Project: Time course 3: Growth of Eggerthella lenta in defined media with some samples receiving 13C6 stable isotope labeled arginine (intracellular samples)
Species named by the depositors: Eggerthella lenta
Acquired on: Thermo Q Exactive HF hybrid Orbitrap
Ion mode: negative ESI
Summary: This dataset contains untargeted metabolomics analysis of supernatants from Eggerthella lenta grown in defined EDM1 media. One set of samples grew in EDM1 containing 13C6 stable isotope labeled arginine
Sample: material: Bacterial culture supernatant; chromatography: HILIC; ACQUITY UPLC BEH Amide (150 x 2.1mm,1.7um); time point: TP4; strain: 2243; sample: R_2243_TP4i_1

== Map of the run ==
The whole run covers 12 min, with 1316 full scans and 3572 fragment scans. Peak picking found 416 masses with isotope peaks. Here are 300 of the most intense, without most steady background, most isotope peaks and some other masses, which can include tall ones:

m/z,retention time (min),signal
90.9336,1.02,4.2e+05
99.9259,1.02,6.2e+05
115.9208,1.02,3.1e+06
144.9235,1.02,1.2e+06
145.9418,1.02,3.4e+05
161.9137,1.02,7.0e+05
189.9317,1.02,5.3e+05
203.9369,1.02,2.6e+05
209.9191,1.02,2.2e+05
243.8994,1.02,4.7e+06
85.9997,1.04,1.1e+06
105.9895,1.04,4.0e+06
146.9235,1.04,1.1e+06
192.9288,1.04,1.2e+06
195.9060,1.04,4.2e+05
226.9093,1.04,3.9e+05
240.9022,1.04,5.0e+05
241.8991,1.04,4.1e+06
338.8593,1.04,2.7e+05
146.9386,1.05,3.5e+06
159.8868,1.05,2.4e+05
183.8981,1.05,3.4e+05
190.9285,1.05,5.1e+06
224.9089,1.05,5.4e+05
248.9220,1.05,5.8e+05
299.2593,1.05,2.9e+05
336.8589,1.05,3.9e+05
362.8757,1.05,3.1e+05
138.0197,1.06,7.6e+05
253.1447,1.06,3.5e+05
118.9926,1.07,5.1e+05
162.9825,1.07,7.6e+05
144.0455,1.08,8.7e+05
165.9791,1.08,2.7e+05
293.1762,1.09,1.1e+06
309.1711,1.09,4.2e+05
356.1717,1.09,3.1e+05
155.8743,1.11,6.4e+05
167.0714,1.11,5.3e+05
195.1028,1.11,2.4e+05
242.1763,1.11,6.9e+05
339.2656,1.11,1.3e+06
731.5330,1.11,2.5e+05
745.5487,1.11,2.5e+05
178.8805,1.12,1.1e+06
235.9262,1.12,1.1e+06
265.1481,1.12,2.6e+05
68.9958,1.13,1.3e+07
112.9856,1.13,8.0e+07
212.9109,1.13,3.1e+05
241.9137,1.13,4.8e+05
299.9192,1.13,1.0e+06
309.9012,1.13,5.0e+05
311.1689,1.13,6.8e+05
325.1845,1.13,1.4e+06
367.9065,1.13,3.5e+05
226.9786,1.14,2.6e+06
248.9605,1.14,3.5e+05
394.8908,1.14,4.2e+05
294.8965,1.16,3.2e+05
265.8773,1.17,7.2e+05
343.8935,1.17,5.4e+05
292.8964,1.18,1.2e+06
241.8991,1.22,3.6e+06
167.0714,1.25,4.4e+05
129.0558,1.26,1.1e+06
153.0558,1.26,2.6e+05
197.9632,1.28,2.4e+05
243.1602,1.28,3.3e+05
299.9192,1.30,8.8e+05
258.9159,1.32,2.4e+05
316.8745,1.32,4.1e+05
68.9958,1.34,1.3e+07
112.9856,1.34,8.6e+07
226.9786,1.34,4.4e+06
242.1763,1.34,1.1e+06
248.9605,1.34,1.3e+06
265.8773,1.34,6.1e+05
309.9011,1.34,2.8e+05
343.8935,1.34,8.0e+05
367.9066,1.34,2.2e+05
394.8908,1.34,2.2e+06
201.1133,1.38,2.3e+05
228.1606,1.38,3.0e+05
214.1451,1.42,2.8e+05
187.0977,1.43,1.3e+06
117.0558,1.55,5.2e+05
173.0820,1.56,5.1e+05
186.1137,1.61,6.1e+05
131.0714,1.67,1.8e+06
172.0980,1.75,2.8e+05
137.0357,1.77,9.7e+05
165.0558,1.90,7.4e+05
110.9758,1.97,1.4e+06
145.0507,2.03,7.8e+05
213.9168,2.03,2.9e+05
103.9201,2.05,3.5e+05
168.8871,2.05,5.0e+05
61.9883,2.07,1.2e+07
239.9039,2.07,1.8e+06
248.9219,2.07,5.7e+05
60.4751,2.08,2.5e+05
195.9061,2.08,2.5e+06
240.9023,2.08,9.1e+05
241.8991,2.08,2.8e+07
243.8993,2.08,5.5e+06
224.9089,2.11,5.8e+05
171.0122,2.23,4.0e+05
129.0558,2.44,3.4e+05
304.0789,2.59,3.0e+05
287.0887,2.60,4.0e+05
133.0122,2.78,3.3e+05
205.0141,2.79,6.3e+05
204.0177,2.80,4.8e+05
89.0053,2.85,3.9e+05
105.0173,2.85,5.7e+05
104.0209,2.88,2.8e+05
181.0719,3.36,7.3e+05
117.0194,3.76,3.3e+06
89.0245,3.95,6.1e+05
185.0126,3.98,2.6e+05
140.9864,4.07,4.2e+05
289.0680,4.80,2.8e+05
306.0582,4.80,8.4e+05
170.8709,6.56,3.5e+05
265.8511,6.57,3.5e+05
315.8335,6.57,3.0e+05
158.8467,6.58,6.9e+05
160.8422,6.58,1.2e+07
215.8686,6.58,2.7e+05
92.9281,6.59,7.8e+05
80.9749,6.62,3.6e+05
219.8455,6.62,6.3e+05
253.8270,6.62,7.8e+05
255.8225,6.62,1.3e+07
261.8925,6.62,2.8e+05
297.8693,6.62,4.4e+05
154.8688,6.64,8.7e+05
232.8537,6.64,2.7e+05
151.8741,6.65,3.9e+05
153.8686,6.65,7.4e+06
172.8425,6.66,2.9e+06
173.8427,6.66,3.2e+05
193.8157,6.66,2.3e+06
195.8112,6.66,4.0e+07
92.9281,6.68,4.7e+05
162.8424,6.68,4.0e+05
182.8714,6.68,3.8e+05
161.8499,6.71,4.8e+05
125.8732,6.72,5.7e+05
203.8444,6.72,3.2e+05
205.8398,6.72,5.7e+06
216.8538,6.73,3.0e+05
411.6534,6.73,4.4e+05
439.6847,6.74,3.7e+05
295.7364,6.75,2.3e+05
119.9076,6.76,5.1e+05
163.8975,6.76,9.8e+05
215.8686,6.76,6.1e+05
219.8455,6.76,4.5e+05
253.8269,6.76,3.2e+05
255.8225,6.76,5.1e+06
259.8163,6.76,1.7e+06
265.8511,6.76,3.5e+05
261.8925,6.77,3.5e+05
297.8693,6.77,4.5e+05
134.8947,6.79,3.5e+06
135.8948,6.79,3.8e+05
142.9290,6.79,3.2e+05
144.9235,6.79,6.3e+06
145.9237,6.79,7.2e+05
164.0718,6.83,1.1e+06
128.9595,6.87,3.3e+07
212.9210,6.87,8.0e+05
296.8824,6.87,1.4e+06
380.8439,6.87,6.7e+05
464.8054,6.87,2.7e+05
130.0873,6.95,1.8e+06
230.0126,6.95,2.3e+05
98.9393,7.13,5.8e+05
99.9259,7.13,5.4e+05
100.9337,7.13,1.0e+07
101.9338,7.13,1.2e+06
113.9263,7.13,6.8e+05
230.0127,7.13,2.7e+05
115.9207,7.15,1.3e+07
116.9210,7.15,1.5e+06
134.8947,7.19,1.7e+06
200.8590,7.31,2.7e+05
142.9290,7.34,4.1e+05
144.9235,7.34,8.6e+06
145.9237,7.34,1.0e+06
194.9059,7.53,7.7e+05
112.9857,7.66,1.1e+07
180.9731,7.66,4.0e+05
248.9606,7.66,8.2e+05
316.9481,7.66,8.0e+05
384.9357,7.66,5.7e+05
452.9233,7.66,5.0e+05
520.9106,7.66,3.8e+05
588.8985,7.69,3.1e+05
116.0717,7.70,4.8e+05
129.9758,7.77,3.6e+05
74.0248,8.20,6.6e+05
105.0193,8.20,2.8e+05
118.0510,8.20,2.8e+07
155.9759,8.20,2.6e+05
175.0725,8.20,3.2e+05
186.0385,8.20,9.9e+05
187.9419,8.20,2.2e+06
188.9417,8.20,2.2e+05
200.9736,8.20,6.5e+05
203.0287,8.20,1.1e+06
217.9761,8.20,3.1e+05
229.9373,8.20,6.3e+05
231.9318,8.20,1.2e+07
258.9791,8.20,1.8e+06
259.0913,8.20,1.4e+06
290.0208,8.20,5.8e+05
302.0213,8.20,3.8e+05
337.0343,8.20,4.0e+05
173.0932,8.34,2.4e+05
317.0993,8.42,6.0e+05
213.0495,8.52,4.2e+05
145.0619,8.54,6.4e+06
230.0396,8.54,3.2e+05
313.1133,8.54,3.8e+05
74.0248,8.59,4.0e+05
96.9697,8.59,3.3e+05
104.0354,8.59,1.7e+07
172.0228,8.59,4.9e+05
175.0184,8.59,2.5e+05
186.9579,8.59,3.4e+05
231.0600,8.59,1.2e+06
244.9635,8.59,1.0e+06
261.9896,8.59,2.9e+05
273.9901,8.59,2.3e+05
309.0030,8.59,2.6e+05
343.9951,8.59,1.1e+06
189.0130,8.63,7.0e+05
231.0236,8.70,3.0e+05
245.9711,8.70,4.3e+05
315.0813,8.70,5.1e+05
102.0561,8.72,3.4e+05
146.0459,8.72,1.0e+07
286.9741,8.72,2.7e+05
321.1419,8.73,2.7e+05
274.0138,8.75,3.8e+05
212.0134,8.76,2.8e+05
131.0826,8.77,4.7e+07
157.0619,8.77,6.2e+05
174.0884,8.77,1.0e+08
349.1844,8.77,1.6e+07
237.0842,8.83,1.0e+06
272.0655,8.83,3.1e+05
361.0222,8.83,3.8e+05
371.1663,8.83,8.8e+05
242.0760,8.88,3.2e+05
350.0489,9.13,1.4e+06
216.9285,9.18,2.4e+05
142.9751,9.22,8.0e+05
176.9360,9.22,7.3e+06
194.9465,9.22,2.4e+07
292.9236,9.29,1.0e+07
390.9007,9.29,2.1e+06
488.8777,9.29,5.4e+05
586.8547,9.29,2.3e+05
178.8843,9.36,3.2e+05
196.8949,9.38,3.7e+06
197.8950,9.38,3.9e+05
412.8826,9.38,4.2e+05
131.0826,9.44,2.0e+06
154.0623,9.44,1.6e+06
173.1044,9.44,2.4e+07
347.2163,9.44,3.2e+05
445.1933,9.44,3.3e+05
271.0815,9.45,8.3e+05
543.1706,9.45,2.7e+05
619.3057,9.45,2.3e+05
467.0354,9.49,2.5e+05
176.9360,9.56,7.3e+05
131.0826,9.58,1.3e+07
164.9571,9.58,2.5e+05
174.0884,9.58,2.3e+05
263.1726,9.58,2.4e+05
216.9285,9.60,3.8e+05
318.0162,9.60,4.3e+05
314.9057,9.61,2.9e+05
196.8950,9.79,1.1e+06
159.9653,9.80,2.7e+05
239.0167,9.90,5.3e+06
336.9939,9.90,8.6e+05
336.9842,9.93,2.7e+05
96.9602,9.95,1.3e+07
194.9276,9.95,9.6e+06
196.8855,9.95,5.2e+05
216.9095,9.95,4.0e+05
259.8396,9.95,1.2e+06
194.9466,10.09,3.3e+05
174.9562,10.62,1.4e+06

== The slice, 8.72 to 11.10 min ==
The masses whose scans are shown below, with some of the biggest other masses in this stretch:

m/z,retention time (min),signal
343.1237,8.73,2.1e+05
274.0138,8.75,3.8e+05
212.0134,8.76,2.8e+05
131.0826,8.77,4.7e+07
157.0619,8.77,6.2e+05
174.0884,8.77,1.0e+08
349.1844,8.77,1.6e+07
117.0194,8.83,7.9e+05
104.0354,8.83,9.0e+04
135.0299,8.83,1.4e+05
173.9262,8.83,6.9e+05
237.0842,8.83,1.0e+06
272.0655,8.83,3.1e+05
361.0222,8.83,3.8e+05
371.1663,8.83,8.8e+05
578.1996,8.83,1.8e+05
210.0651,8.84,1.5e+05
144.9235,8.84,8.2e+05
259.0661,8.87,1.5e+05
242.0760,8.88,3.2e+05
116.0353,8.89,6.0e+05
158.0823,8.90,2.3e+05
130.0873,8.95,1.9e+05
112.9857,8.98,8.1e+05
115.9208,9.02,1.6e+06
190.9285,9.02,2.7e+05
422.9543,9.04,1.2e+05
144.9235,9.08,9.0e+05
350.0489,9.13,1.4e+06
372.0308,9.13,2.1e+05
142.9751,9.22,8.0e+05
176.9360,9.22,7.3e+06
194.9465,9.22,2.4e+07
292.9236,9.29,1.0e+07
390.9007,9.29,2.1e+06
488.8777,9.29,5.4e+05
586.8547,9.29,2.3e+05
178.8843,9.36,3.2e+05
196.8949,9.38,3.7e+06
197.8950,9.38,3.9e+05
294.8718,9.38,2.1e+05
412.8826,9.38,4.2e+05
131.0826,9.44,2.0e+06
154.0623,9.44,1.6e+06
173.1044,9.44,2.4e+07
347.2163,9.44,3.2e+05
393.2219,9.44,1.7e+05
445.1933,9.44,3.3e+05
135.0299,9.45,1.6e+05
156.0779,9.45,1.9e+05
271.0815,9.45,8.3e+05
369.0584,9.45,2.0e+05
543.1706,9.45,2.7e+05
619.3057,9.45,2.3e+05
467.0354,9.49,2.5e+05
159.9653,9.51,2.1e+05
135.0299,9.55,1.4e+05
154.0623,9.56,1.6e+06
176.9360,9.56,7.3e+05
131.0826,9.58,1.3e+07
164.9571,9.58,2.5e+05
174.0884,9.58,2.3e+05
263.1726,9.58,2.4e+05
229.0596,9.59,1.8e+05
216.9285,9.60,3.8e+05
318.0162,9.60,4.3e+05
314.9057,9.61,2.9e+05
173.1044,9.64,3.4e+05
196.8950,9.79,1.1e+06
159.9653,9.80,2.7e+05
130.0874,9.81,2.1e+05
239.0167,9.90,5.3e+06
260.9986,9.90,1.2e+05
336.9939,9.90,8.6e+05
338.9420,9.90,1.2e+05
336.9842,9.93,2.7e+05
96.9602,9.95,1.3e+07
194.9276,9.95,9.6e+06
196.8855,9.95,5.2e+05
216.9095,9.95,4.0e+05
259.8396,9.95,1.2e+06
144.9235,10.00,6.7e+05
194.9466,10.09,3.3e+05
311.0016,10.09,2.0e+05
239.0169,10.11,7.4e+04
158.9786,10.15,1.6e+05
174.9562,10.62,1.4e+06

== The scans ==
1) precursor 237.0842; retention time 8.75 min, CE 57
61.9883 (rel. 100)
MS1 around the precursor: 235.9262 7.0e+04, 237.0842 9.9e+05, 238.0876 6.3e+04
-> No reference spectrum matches. Formula candidates: C6H13N4O6-, score 0.72.

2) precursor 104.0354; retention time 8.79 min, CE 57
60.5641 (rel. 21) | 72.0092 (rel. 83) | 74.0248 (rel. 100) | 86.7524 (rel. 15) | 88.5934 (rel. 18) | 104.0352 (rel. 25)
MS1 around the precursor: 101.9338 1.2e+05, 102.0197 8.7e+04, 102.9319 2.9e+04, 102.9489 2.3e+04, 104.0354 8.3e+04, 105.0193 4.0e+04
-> [M-H]- of C3H7NO3, probably SERINE, NC(CO)C(=O)O. Likely class: Carboxylic acids and derivatives.
Peaks: 72.0092 C2H2NO2- | 74.0248 C2H4NO2- glycinate | 104.0352 C3H6NO3- precursor
Structure candidates for C3H7NO3 [M-H]-, most likely first: SERINE, NC(CO)C(=O)O (0.89) | other (0.11)

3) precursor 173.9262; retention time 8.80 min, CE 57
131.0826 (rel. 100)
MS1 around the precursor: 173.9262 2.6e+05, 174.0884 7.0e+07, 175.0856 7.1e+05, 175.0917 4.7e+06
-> Reads as metal adduct ion. This scan alone may not settle the call. The spectrum may be mixed.

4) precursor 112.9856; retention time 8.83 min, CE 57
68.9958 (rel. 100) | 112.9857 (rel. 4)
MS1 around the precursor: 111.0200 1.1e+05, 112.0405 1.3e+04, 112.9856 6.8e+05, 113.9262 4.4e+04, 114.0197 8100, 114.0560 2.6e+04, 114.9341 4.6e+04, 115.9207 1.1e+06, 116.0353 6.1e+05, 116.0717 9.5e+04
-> [M-H]- of C2HF3O2, probably Trifluoroacetic acid, O=C(O)C(F)(F)F. Likely class: Carboxylic acids and derivatives. This scan alone may not settle the call.
Peaks: 68.9958 CF3- | 112.9857 C2F3O2- precursor
Structure candidates for C2HF3O2 [M-H]-, most likely first: Trifluoroacetic acid, O=C(O)C(F)(F)F (0.72) | other (0.28)

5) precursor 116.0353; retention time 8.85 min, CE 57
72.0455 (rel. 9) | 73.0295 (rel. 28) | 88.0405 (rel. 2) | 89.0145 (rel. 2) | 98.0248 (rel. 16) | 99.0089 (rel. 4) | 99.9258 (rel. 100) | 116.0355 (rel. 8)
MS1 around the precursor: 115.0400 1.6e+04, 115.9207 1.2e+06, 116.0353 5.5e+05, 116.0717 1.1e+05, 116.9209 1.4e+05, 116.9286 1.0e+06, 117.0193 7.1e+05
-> Composition C4H6NO3-; not identified further. Some main peaks are unassigned, so the spectrum may be mixed. The spectrum may be mixed.

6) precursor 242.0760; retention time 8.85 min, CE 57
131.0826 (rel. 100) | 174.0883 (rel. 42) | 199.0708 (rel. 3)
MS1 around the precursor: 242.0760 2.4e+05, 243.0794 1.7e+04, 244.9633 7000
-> Tentatively Citrulline, NC(=O)NCCCC(N)C(=O)O (C6H13N3O3, [M-H+HCOONa]-). Another ion of the same compound would help confirm this.
Peaks: 131.0826 C5H11N2O2- | 174.0883 C6H12N3O3-

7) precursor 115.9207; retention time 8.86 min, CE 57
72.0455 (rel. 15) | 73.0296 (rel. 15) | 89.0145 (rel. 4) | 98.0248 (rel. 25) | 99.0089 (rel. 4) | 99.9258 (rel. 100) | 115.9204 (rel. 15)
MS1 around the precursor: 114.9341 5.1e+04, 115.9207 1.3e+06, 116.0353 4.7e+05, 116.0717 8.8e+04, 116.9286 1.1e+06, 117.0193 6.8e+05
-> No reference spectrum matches. Formula: undetermined.

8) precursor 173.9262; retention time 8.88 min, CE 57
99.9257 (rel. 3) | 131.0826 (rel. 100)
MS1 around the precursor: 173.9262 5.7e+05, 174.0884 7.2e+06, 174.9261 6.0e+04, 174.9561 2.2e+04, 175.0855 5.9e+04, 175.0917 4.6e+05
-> Reads as metal adduct ion. This scan alone may not settle the call. The spectrum may be mixed.

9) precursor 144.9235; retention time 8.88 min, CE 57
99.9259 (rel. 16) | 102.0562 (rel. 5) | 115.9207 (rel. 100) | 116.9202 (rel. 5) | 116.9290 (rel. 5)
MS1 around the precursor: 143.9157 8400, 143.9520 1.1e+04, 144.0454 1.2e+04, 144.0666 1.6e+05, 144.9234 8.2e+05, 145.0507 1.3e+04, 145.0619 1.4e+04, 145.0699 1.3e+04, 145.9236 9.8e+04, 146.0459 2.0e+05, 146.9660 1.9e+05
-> Reads as metal adduct ion. This scan alone may not settle the call.

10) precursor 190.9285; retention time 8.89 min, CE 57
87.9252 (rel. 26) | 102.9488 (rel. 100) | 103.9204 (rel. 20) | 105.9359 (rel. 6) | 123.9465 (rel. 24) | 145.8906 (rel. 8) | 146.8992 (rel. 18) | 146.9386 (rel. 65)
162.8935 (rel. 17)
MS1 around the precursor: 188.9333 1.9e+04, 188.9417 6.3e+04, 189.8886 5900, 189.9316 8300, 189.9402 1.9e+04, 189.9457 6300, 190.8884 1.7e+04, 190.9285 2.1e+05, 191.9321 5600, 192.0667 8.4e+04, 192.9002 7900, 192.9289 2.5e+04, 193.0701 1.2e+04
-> Reads as inorganic or metal-containing ion.

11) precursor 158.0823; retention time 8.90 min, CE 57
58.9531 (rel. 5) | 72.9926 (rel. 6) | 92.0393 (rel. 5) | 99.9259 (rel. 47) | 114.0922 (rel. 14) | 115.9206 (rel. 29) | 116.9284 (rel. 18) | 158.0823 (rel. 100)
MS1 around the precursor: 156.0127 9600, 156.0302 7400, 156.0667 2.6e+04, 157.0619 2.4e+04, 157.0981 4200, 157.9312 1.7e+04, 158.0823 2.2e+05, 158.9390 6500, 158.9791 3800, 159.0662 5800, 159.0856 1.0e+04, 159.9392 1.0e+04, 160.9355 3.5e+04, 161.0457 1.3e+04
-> Reads as inorganic or metal-containing ion.

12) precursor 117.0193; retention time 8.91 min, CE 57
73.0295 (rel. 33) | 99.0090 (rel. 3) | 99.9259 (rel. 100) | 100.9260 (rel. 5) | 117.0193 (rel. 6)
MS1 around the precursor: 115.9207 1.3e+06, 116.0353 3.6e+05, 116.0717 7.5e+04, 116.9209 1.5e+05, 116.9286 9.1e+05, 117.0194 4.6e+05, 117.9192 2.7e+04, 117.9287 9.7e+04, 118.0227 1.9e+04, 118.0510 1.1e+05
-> [M-H]- of C4H6O4, probably Succinic acid, O=C(O)CCC(=O)O. The spectrum may be mixed.

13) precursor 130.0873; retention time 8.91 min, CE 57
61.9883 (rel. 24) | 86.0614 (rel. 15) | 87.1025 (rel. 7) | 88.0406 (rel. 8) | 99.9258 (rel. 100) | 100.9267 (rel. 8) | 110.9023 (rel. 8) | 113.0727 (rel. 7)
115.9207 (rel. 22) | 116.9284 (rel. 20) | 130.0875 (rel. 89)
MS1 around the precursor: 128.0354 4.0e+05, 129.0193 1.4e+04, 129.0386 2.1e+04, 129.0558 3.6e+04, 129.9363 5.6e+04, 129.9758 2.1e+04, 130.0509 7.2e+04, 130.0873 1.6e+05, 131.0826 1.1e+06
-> Tentative composition C6H12NO2-. Some main peaks are unassigned, so the spectrum may be mixed.

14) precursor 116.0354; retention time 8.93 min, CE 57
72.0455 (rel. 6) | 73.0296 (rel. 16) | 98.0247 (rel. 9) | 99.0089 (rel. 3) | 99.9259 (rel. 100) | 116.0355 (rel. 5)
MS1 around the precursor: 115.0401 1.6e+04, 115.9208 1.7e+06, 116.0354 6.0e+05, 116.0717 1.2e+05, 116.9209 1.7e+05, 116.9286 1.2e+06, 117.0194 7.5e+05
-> Composition C4H6NO3-; not identified further. Some main peaks are unassigned, so the spectrum may be mixed. The spectrum may be mixed.

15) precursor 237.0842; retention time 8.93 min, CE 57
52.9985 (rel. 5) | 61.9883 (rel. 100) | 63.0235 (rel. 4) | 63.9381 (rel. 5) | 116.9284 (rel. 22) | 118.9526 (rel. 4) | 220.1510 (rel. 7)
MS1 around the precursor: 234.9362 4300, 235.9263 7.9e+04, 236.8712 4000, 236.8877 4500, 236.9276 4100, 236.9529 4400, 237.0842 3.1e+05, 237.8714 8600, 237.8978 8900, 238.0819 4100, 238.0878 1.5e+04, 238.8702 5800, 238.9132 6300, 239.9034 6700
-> Appears at about the same time as scan 6, and the two masses fit one molecule, C6H13N3O3, as [M-H+HCOONa]- there and [M+NO3]- here. From this scan alone: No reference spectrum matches. Formula candidates: C6H13N4O6-, score 0.25.

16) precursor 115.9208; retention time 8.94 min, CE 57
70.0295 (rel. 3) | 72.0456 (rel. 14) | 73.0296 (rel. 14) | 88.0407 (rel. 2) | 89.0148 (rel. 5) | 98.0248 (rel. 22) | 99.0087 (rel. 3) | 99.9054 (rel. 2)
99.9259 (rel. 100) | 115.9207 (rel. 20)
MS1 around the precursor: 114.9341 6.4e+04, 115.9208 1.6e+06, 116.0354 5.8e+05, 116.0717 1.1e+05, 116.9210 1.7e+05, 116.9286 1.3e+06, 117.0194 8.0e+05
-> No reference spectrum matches. Formula: undetermined.

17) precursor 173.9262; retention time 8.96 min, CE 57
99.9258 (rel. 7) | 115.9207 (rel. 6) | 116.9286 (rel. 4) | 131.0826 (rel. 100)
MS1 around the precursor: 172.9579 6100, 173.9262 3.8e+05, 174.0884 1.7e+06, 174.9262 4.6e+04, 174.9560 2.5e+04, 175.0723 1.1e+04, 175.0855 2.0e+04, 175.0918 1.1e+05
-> Reads as metal adduct ion. This scan alone may not settle the call. The spectrum may be mixed.

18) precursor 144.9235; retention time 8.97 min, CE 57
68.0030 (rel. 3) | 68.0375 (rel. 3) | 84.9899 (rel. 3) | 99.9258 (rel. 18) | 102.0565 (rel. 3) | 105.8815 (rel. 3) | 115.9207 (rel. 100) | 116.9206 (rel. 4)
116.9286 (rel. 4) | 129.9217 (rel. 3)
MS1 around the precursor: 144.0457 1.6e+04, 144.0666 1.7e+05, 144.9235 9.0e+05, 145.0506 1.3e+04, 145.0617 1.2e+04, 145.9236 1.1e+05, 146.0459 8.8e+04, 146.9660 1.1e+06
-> Reads as inorganic or metal-containing ion.

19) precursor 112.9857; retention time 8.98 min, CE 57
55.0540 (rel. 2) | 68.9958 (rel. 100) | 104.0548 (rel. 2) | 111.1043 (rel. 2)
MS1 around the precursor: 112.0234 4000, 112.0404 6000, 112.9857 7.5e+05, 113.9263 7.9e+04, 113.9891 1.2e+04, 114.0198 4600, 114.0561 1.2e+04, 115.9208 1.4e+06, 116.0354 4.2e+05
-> [M-H]- of C2HF3O2, probably Trifluoroacetic acid, O=C(O)C(F)(F)F. Likely class: Carboxylic acids and derivatives.
Peaks: 68.9958 CF3-
Structure candidates for C2HF3O2 [M-H]-, most likely first: Trifluoroacetic acid, O=C(O)C(F)(F)F (0.76) | other (0.24)

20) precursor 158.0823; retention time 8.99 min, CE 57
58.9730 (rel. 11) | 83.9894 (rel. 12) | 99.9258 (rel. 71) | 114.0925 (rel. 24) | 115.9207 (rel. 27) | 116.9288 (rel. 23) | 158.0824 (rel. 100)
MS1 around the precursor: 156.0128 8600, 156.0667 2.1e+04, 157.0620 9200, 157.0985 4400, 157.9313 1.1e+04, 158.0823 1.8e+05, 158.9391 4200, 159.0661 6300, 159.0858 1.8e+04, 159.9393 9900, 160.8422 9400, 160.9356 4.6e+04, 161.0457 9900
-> Reads as inorganic or metal-containing ion.

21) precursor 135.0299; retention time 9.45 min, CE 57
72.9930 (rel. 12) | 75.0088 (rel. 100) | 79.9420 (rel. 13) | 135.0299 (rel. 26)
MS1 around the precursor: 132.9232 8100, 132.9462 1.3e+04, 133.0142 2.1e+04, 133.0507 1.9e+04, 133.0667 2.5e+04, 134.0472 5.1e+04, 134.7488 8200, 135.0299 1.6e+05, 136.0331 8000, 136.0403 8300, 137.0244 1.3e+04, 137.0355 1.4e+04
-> Composition C4H7O5-; not identified further.
Peaks: 72.9930 C2HO3- | 75.0088 C2H3O3- | 135.0299 C4H7O5- precursor

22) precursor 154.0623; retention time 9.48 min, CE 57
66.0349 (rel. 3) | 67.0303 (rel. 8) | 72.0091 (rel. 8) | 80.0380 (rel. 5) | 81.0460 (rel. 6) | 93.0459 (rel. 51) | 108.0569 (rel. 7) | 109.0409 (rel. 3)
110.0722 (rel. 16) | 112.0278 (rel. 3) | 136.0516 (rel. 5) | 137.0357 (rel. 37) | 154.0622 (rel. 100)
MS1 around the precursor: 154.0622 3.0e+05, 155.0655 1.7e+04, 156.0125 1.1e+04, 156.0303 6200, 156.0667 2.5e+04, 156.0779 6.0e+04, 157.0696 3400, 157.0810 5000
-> Neutral formula C6H9N3O2 ([M-H]-); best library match histidine, SMILES NC(Cc1cnc[nH]1)C(=O)O. No standard was run, so an isomer is possible.
Peaks: 67.0303 C3H3N2- | 72.0091 C2H2NO2- | 80.0380 C4H4N2-• | 81.0460 C4H5N2- from *Cc1cnc[nH]1 | 93.0459 C5H5N2- | 108.0569 C5H6N3- | 109.0409 C5H5N2O- | 110.0722 C5H8N3- | 136.0516 C6H6N3O- | 137.0357 C6H5N2O2- | 154.0622 C6H8N3O2- precursor

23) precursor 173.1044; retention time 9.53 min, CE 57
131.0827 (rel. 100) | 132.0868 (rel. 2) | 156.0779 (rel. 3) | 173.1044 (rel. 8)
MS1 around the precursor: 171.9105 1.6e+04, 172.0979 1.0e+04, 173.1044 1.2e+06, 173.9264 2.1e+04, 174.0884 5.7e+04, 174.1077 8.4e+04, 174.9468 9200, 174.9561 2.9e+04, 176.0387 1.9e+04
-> [M-H]- of C6H14N4O2: Arginine, NC(N)=NCCCC(N)C(=O)O. Likely class: Carboxylic acids and derivatives.
Peaks: 131.0827 C5H11N2O2- | 173.1044 C6H13N4O2- precursor
Structure candidates for C6H14N4O2 [M-H]-, most likely first: Arginine, NC(N)=NCCCC(N)C(=O)O (0.92) | other (0.08)

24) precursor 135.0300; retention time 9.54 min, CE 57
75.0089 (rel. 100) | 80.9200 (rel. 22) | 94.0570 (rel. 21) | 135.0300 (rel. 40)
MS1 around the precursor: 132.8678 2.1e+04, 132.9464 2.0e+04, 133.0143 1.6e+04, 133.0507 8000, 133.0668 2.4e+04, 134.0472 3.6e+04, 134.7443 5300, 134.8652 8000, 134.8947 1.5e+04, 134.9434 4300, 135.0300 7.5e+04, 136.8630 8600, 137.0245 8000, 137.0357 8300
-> Composition C4H7O5-; not identified further.
Peaks: 75.0089 C2H3O3- | 135.0300 C4H7O5- precursor

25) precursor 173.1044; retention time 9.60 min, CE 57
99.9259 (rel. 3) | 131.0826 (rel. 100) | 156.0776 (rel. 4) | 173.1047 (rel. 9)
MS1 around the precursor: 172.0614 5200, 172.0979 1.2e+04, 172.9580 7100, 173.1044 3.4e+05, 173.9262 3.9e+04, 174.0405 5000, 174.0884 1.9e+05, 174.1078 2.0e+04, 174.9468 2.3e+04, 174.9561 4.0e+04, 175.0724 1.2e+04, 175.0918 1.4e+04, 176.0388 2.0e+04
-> Ion C6H13N4O2-, likely [M-H]- of C6H14N4O2; structure open. Likely class: Carboxylic acids and derivatives.
Peaks: 131.0826 C5H11N2O2- | 173.1047 C6H13N4O2- precursor
Structure candidates for C6H14N4O2 [M-H]-, most likely first: Arginine, NC(N)=NCCCC(N)C(=O)O (0.45) | 3-amino-5-(diaminomethylideneamino)pentanoic acid, N=C(N)NCCC(N)CC(=O)O (0.04) | 2-amino-4-[carbamimidoyl(methyl)amino]butanoic acid, CN(CCC(N)C(=O)O)C(=N)N (0.03) | other (0.48)

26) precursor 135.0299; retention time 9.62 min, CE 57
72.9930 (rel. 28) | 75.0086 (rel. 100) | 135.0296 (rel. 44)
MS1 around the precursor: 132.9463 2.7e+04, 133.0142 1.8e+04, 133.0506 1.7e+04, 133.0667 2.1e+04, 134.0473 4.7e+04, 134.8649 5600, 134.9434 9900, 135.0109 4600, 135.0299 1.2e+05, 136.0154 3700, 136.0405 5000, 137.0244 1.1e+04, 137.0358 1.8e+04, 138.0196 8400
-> Composition C4H7O5-; not identified further.
Peaks: 72.9930 C2HO3- | 75.0086 C2H3O3- | 135.0296 C4H7O5- precursor

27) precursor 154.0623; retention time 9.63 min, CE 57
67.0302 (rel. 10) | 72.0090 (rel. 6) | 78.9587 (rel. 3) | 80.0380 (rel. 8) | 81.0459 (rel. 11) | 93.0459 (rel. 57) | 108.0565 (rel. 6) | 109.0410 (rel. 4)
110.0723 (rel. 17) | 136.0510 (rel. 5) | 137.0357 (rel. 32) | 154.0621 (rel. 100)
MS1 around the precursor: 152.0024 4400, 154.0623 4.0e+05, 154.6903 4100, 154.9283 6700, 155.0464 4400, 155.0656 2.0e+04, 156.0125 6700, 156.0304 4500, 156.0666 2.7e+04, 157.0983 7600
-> Level 2: histidine | C6H9N3O2 | [M-H]- | NC(Cc1cnc[nH]1)C(=O)O.
Peaks: 67.0302 C3H3N2- | 72.0090 C2H2NO2- | 80.0380 C4H4N2-• | 81.0459 C4H5N2- from *Cc1cnc[nH]1 | 93.0459 C5H5N2- | 108.0565 C5H6N3- | 109.0410 C5H5N2O- | 110.0723 C5H8N3- | 136.0510 C6H6N3O- | 137.0357 C6H5N2O2- | 154.0621 C6H8N3O2- precursor

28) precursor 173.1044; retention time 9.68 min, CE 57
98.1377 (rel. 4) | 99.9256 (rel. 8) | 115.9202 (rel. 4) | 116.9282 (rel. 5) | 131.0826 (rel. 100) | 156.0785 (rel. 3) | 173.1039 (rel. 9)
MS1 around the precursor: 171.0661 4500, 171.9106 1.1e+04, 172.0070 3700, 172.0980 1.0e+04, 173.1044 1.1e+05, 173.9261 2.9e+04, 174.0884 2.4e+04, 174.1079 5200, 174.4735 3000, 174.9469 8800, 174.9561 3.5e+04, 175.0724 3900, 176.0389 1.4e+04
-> Ion C6H13N4O2-, likely [M-H]- of C6H14N4O2; structure open. Likely class: Carboxylic acids and derivatives.
Peaks: 131.0826 C5H11N2O2- | 173.1039 C6H13N4O2- precursor
Structure candidates for C6H14N4O2 [M-H]-, most likely first: Arginine, NC(N)=NCCCC(N)C(=O)O (0.45) | 3-amino-5-(diaminomethylideneamino)pentanoic acid, N=C(N)NCCC(N)CC(=O)O (0.04) | 2-amino-4-[carbamimidoyl(methyl)amino]butanoic acid, CN(CCC(N)C(=O)O)C(=N)N (0.03) | other (0.48)

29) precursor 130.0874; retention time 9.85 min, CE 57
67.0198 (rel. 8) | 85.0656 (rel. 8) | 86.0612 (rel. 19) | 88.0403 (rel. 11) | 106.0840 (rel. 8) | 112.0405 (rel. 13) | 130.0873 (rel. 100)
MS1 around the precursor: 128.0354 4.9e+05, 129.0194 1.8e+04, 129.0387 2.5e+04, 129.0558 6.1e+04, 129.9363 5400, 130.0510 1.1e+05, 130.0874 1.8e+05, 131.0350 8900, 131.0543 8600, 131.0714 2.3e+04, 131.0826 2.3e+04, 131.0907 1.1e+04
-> Ion C6H12NO2-, likely [M-H]- of C6H13NO2; structure open.
Peaks: 67.0198 C4H3O- | 85.0656 C5H9O- | 86.0612 C4H8NO- | 88.0403 C3H6NO2- | 130.0873 C6H12NO2- precursor

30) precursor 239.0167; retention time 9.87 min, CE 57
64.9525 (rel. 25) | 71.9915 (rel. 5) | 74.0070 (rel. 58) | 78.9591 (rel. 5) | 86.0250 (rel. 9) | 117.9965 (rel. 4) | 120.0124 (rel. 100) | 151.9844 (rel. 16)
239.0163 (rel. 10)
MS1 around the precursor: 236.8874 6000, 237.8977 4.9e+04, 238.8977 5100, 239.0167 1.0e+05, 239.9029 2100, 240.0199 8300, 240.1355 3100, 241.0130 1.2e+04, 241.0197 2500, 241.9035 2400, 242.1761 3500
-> Neutral formula C6H12N2O4S2 ([M-H]-); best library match Cystine, SMILES NC(CSSCC(N)C(=O)O)C(=O)O. Isomers are not excluded.
Peaks: 64.9525 HS2- | 71.9915 C2H2NS- | 74.0070 C2H4NS- | 86.0250 C3H4NO2- | 117.9965 C3H4NO2S- | 120.0124 C3H6NO2S- | 151.9844 C3H6NO2S2- | 239.0163 C6H11N2O4S2- precursor

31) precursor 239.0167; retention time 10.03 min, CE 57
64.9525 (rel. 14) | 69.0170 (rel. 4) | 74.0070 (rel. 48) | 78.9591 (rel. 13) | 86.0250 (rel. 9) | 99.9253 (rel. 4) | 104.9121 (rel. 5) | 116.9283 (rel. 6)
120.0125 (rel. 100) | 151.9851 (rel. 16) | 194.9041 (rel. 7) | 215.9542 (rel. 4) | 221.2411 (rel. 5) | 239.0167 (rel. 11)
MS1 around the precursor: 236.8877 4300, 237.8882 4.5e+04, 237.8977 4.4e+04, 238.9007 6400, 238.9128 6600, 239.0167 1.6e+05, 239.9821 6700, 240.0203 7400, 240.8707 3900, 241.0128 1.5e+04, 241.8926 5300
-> Neutral formula C6H12N2O4S2 ([M-H]-); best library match Cystine, SMILES NC(CSSCC(N)C(=O)O)C(=O)O. No standard was run, so an isomer is possible.
Peaks: 64.9525 HS2- | 74.0070 C2H4NS- | 86.0250 C3H4NO2- | 120.0125 C3H6NO2S- | 151.9851 C3H6NO2S2- | 239.0167 C6H11N2O4S2- precursor

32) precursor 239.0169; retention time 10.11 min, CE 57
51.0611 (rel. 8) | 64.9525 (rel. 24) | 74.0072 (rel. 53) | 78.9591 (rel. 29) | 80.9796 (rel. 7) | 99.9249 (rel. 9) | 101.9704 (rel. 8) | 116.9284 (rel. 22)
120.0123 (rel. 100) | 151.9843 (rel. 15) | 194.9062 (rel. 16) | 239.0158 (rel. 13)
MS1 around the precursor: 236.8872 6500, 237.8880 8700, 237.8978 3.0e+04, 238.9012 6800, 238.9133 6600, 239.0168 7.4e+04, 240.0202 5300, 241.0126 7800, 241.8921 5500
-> [M-H]- of C6H12N2O4S2: Cystine, NC(CSSCC(N)C(=O)O)C(=O)O. Likely class: Carboxylic acids and derivatives.
Peaks: 64.9525 HS2- | 74.0072 C2H4NS- | 80.9796 C4HS- | 120.0123 C3H6NO2S- | 151.9843 C3H6NO2S2- | 239.0158 C6H11N2O4S2- precursor
Structure candidates for C6H12N2O4S2 [M-H]-, most likely first: Cystine, NC(CSSCC(N)C(=O)O)C(=O)O (0.91) | other (0.09)

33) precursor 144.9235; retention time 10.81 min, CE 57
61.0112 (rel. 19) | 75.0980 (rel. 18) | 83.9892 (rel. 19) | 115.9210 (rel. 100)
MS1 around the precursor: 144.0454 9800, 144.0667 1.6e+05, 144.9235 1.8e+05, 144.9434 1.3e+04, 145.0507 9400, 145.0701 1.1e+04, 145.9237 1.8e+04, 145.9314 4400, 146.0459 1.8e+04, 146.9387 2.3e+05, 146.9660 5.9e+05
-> Reads as inorganic or metal-containing ion. This scan alone may not settle the call.

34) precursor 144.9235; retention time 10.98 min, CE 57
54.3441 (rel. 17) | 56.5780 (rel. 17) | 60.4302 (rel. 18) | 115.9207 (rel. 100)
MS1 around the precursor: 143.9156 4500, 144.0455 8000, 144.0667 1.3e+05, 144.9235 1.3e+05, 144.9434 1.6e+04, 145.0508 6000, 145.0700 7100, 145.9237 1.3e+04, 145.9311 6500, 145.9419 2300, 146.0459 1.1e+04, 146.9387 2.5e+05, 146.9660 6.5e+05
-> Reads as inorganic or metal-containing ion. This scan alone may not settle the call.

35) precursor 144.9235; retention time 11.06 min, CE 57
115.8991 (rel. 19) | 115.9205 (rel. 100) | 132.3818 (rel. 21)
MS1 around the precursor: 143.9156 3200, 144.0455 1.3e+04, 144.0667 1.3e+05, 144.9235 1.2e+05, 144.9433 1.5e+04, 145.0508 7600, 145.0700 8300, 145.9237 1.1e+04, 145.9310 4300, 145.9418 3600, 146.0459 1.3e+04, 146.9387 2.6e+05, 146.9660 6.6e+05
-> Reads as inorganic or metal-containing ion. This scan alone may not settle the call.

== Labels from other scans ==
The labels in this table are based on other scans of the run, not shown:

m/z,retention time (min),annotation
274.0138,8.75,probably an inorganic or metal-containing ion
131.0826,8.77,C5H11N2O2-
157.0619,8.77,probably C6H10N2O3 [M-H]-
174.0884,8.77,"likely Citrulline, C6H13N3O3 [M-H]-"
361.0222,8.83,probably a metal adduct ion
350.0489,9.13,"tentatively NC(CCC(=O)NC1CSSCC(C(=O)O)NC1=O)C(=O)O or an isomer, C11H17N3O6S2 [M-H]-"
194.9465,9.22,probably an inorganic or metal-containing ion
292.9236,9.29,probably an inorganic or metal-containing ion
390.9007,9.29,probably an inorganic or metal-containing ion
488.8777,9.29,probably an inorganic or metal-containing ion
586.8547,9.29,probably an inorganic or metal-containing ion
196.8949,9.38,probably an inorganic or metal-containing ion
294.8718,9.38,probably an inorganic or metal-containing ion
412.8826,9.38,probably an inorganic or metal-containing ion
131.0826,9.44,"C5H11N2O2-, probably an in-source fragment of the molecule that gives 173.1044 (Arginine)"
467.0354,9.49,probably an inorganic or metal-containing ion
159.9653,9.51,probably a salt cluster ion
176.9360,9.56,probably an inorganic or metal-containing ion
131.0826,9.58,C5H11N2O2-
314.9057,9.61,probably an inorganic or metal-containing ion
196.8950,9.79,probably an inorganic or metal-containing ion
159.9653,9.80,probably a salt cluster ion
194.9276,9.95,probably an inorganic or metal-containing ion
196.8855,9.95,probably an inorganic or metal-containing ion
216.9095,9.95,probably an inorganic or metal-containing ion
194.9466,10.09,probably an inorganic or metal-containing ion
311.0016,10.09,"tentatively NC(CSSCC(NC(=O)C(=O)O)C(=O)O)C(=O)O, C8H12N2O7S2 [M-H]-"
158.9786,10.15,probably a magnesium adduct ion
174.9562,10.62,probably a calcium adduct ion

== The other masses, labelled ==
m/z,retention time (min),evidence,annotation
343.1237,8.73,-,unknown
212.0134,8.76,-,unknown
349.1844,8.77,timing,probably [2M-H]- of the molecule that gives 174.0884 (likely Citrulline)
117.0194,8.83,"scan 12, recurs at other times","likely Succinic acid, C4H6O4 [M-H]- (the spectrum may be mixed) (perhaps background, or a peak's tail)"
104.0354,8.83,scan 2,"likely SERINE, C3H7NO3 [M-H]-"
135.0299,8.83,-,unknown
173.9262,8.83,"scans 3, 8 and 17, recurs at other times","probably a metal adduct ion (perhaps background, or a peak's tail)"
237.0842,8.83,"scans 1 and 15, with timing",probably [M+NO3]- of the molecule that gives 242.0760 (tentatively Citrulline)
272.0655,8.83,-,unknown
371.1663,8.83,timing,probably [2M+Na-2H]- of the molecule that gives 242.0760 (tentatively Citrulline)
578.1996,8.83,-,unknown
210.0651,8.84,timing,probably [M+Cl]- of the molecule that gives 242.0760 (tentatively Citrulline)
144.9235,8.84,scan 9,probably a metal adduct ion
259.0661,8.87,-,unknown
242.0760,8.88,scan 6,"tentatively Citrulline, C6H13N3O3 [M-H+HCOONa]-"
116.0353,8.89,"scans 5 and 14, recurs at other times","probably C4H6NO3- (the spectrum may be mixed) (perhaps background, or a peak's tail)"
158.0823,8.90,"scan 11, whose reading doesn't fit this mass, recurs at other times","unknown (perhaps background, or a peak's tail)"
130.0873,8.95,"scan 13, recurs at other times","tentatively C6H12NO2- (the spectrum may be mixed) (perhaps background, or a peak's tail)"
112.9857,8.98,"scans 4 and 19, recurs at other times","likely Trifluoroacetic acid, C2HF3O2 [M-H]-, usually a lab contaminant (perhaps background, or a peak's tail)"
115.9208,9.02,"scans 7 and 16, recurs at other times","unknown (perhaps background, or a peak's tail)"
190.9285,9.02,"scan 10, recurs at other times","probably an inorganic or metal-containing ion (perhaps background, or a peak's tail)"
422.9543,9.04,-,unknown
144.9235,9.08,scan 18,probably an inorganic or metal-containing ion
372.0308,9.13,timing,probably [M+Na-2H]- of the molecule that gives 350.0489 (tentatively NC(CCC(=O)NC1CSSCC(C(=O)O)NC1=O)C(=O)O or an isomer)
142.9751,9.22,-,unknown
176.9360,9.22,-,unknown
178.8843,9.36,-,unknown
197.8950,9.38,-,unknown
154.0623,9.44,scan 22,"putatively histidine, C6H9N3O2 [M-H]-"
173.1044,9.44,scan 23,"Arginine, C6H14N4O2 [M-H]-"
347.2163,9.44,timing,probably [2M-H]- of the molecule that gives 173.1044 (Arginine)
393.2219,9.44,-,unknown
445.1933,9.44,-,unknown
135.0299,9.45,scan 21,C4H7O5-
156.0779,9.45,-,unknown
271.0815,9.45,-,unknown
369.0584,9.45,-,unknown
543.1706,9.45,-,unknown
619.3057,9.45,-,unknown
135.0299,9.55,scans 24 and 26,C4H7O5-
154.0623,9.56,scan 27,"putatively histidine, C6H9N3O2 [M-H]-"
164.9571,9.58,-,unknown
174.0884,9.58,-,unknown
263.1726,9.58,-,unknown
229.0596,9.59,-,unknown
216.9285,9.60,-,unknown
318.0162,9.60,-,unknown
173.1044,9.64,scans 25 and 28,probably C6H14N4O2 [M-H]-
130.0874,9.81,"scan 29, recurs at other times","probably C6H13NO2 [M-H]- (perhaps background, or a peak's tail)"
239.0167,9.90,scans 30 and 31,"putatively Cystine, C6H12N2O4S2 [M-H]-"
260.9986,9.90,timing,probably [M+Na-2H]- of the molecule that gives 239.0167 (putatively Cystine)
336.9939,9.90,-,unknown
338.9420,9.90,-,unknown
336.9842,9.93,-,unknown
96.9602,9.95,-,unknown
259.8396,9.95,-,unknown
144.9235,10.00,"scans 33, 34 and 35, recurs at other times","probably an inorganic or metal-containing ion (perhaps background, or a peak's tail)"
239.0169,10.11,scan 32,"Cystine, C6H12N2O4S2 [M-H]-"

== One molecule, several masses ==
- At 8.77 min, 2 masses probably come from one molecule, likely Citrulline (C6H13N3O3): 174.0884 [M-H]- and 349.1844 [2M-H]-.
- At 8.88 min, 4 masses probably come from one molecule, tentatively Citrulline (C6H13N3O3): 242.0760 [M-H+HCOONa]-, 210.0651 [M+Cl]-, 237.0842 [M+NO3]- and 371.1663 [2M+Na-2H]-.
- At 9.13 min, 2 masses probably come from one molecule, tentatively NC(CCC(=O)NC1CSSCC(C(=O)O)NC1=O)C(=O)O or an isomer (C11H17N3O6S2): 350.0489 [M-H]- and 372.0308 [M+Na-2H]-.
- At 9.44 min, 3 masses probably come from one molecule, Arginine (C6H14N4O2): 173.1044 [M-H]-, 347.2163 [2M-H]- and 131.0826 fragment.
- At 9.90 min, 2 masses probably come from one molecule, putatively Cystine (C6H12N2O4S2): 239.0167 [M-H]- and 260.9986 [M+Na-2H]-.